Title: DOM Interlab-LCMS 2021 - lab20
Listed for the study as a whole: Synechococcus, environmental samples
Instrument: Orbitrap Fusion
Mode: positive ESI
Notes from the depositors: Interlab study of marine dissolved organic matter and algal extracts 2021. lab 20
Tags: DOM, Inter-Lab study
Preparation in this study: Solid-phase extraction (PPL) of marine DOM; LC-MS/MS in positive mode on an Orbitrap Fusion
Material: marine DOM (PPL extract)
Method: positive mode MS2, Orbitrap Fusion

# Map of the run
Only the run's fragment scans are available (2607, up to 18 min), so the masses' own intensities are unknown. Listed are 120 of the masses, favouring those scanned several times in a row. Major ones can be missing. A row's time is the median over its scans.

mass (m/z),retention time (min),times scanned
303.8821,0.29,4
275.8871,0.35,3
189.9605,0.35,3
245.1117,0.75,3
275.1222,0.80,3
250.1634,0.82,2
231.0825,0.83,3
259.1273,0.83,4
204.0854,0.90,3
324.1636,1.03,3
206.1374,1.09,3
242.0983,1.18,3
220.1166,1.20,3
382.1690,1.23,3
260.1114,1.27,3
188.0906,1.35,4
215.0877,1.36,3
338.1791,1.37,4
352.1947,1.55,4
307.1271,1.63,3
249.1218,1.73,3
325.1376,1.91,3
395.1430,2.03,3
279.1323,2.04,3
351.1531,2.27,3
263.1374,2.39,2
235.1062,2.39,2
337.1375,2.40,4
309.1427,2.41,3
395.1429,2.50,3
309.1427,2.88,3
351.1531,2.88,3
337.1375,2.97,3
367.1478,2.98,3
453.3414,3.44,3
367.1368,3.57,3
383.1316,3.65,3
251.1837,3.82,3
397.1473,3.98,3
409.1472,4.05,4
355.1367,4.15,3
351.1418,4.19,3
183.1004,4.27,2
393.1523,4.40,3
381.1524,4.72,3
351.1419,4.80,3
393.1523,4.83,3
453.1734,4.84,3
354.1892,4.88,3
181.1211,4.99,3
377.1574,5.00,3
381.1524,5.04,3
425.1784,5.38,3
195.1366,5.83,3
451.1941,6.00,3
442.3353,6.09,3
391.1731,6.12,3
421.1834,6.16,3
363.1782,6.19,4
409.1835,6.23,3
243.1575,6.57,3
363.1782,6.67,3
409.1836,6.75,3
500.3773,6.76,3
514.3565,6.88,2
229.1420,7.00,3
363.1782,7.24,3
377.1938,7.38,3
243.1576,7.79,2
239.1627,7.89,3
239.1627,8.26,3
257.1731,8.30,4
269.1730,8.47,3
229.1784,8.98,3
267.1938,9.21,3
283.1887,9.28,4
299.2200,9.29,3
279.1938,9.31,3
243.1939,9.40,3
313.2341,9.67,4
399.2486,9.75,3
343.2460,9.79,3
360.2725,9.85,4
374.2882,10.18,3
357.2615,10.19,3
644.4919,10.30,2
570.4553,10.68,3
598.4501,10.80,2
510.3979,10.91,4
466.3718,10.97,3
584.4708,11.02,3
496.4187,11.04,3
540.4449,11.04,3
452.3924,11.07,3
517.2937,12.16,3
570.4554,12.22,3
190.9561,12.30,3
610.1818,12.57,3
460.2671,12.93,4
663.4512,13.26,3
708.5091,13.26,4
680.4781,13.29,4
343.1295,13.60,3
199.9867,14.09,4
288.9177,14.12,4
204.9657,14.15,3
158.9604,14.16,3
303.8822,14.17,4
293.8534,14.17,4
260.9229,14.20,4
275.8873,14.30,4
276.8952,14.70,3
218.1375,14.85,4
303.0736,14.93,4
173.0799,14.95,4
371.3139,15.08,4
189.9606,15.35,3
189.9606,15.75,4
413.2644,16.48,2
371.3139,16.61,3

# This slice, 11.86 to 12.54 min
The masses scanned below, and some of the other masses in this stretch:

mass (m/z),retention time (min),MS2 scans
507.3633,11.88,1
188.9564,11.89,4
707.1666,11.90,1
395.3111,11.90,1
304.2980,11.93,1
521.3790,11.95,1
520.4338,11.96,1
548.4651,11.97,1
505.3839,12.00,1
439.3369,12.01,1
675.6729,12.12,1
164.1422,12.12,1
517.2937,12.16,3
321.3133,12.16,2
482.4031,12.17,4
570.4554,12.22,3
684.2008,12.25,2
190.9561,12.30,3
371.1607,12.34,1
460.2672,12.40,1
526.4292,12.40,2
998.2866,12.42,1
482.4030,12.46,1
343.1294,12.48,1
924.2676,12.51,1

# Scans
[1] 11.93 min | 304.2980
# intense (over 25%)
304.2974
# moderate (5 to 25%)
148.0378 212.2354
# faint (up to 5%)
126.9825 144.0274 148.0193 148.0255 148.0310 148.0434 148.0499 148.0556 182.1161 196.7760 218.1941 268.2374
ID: [M]+ of C21H38N; probably Benzododecinium, CCCCCCCCCCCC[N+](C)(C)Cc1ccccc1 or a near isomer. Class: Benzene and substituted derivatives.
Fragment ions: m/z 212.2354 C14H30N+; m/z 304.2974 precursor

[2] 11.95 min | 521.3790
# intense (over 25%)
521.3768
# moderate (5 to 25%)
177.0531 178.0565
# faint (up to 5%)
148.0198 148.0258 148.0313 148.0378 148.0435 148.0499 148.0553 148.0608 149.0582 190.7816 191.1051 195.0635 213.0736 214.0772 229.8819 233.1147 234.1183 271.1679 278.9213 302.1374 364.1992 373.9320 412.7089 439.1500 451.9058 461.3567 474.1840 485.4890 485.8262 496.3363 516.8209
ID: Small ions: 148.0608 C6H6N5+, 148.0378 C8H6NO2+. Formula: undetermined. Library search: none.

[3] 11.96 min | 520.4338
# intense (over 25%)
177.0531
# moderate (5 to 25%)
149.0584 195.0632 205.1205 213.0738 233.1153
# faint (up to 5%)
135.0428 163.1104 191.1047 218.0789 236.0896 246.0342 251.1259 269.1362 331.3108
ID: Ion C32H58NO4+, likely [M+NH4]+ of C32H54O4; structure open.
Fragment ions: m/z 149.0584 C9H9O2+; m/z 177.0531 C10H9O3+; m/z 195.0632 C10H11O4+; m/z 205.1205 C13H17O2+; m/z 233.1153 C14H17O3+

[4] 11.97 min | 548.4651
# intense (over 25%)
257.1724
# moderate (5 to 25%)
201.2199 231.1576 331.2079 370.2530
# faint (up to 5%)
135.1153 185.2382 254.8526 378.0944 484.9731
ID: Candidate ion formulas, none certain: C34H62NO4+ 0.54. Under C34H62NO4+: assigned ions: 257.1724 C14H25O4+, 231.1576 C12H23O4+, 201.2199 C13H29O+. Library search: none.

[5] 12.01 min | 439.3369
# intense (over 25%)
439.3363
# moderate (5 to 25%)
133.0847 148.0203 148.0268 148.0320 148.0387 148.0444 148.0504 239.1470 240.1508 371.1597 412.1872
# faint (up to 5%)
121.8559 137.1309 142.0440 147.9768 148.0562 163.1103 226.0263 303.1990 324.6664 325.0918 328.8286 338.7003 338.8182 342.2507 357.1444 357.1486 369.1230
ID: Small ions: 163.1103 C11H15O+, 137.1309 C10H17+, 133.0847 C6H13O3+. Often a marker: 133.0847 (polyethylene glycol unit); isomers are possible. Formula: undetermined. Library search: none.

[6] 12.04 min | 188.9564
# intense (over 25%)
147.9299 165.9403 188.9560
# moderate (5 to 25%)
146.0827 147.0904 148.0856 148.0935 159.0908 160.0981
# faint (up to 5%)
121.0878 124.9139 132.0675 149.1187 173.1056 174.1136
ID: Formula: undetermined. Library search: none.

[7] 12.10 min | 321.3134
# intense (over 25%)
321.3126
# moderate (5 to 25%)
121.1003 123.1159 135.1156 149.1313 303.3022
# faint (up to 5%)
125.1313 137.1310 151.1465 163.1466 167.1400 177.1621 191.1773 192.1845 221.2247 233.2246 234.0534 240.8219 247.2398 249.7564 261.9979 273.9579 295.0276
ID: Probably FA 22:1, C22H42O2, as [M+H-H2O]+.
Fragment ions: m/z 121.1003 C9H13+; m/z 123.1159 C9H15+; m/z 125.1313 C9H17+; m/z 135.1156 C10H15+; m/z 137.1310 C10H17+; m/z 149.1313 C11H17+; m/z 151.1465 C11H19+; m/z 163.1466 C12H19+; m/z 177.1621 C13H21+; m/z 191.1773 C14H23+; m/z 221.2247 C16H29+; m/z 233.2246 C17H29+; m/z 247.2398 C18H31+; m/z 303.3022 C22H39+; m/z 321.3126 precursor

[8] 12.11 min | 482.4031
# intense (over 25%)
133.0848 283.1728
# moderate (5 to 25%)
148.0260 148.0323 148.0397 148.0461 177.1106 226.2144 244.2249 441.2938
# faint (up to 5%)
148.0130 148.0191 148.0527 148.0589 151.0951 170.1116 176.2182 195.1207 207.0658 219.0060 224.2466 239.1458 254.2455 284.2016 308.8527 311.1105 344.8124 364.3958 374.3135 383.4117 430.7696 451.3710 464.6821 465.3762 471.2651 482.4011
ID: Ion C25H56NO7+, likely [M+NH4]+ of C25H52O7; structure open. This scan alone may not settle the call.
Ranked candidates for C25H52O7 [M+NH4]+: CCCCCCCCCCCCCOCCOCCOCCOCCOCCOCCO, p=18%; CCCCCCCCCCCC(C)OCCOCCOCCOCCOCCOCCO (in silico), p=8%; something else, p=74%
Fragment ions: m/z 226.2144 C14H28NO+; m/z 244.2249 C14H30NO2+; m/z 283.1728 C12H27O7+; m/z 465.3762 C25H53O7+; m/z 482.4011 precursor

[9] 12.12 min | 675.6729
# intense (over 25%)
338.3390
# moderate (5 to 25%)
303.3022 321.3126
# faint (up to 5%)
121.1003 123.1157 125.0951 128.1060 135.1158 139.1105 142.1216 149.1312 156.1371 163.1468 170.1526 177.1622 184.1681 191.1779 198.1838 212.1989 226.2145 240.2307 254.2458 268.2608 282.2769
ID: The ion is C44H87N2O2+.
Fragment ions: m/z 303.3022 C22H39+; m/z 321.3126 C22H41O+; m/z 338.3390 C22H44NO+

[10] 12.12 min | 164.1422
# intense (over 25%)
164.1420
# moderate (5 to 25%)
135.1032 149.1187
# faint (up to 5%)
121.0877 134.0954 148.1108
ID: Ion C11H18N+, likely [M+H]+ of C11H17N; structure open.
Fragment ions: m/z 121.0877 C8H11N+•; m/z 134.0954 C9H12N+; m/z 135.1032 C9H13N+•; m/z 148.1108 C10H14N+; m/z 149.1187 C10H15N+•; m/z 164.1420 precursor

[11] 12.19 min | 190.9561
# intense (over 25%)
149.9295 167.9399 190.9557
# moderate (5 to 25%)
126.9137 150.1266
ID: Likely inorganic or metal-containing ion.

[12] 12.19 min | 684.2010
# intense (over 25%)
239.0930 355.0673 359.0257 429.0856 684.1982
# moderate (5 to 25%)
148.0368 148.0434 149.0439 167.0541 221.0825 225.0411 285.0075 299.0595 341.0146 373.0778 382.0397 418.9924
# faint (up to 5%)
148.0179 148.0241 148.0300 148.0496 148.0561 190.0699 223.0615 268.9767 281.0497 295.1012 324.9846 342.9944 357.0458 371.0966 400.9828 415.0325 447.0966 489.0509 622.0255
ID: Likely siloxane background ion.

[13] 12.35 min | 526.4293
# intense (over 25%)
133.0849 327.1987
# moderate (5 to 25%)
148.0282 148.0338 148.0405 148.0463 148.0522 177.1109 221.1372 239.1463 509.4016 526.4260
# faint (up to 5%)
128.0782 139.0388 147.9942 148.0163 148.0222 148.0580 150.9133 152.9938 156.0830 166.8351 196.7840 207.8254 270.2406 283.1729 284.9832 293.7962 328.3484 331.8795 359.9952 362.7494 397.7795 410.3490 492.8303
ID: Ion C27H60NO8+, likely [M+NH4]+ of C27H56O8; structure open. Class: Organooxygen compounds. This scan alone may not settle the call.
Fragment ions: m/z 239.1463 C10H23O6+; m/z 270.2406 C16H32NO2+; m/z 327.1987 C14H31O8+; m/z 509.4016 C27H57O8+; m/z 526.4260 precursor

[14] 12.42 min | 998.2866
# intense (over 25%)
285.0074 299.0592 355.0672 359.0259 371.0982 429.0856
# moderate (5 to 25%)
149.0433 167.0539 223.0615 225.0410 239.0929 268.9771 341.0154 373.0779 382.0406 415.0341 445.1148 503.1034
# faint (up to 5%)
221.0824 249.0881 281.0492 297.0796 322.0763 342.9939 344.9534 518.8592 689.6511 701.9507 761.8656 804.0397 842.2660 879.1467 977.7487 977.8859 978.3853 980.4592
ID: Likely siloxane background ion.

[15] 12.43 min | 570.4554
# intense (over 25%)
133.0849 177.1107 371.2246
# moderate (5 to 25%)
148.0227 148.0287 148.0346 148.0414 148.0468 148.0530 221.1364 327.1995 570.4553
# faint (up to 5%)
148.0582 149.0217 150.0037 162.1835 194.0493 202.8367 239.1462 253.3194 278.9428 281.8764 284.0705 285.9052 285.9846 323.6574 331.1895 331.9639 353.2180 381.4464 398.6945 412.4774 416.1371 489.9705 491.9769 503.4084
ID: Ion C29H64NO9+, likely [M+NH4]+ of C29H60O9; structure open. This scan alone may not settle the call.
Ranked candidates for C29H60O9 [M+NH4]+: CCCCCCCCCCCC(C)OCCOCCOCCOCCOCCOCCOCCOCCO, p=19%; CCCCCCCCCCCCCOCCOCCOCCOCCOCCOCCOCCOCCO, p=5%; something else, p=76%
Fragment ions: m/z 133.0849 C6H13O3+; m/z 177.1107 C8H17O4+; m/z 221.1364 C10H21O5+; m/z 327.1995 C14H31O8+; m/z 371.2246 C16H35O9+; m/z 570.4553 precursor

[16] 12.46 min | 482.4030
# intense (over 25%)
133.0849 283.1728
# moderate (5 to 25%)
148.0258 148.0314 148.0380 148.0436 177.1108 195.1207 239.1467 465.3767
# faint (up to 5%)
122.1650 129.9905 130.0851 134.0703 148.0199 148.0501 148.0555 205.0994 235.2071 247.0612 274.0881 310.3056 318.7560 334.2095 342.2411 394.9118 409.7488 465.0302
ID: Ion C25H56NO7+, likely [M+NH4]+ of C25H52O7; structure open.
Ranked candidates for C25H52O7 [M+NH4]+: CCCCCCCCCCCCCOCCOCCOCCOCCOCCOCCO, p=24%; CCCCCCCCCCCC(C)OCCOCCOCCOCCOCCOCCO (in silico), p=8%; something else, p=68%
Fragment ions: m/z 195.1207 C8H19O5+; m/z 239.1467 C10H23O6+; m/z 283.1728 C12H27O7+

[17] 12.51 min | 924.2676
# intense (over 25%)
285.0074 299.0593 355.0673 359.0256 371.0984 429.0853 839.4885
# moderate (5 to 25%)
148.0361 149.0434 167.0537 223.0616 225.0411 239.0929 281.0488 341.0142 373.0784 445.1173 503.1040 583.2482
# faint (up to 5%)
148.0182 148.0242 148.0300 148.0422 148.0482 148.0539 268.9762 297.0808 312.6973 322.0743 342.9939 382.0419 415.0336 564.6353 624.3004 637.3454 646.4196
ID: Likely siloxane background ion.

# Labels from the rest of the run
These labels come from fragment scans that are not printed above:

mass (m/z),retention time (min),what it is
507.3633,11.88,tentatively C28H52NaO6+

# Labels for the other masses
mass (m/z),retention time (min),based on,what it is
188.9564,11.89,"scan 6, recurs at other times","not assigned (perhaps background, or a peak's tail)"
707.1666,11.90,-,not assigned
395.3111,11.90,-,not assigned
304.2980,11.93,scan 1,"likely Benzododecinium or an isomer, C21H38N [M]+, usually a lab contaminant"
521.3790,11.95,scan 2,not assigned
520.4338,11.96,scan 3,probably C32H54O4 [M+NH4]+
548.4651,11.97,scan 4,not assigned
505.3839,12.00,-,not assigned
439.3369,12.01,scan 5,not assigned
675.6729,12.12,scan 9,C44H87N2O2+
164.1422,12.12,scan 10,probably C11H17N [M+H]+
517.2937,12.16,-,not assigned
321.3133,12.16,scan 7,"likely FA 22:1, C22H42O2 [M+H-H2O]+"
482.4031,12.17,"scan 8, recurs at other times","probably C25H52O7 [M+NH4]+ (perhaps background, or a peak's tail)"
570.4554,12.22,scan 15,probably C29H60O9 [M+NH4]+
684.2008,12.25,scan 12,probably a siloxane background ion
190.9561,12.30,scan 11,probably an inorganic or metal-containing ion
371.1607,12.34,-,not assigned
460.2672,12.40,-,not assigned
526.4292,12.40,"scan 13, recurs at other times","probably C27H56O8 [M+NH4]+ (perhaps background, or a peak's tail)"
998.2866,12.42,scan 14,probably a siloxane background ion
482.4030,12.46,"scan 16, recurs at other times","probably C25H52O7 [M+NH4]+ (perhaps background, or a peak's tail)"
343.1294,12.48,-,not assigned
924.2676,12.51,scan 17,probably a siloxane background ion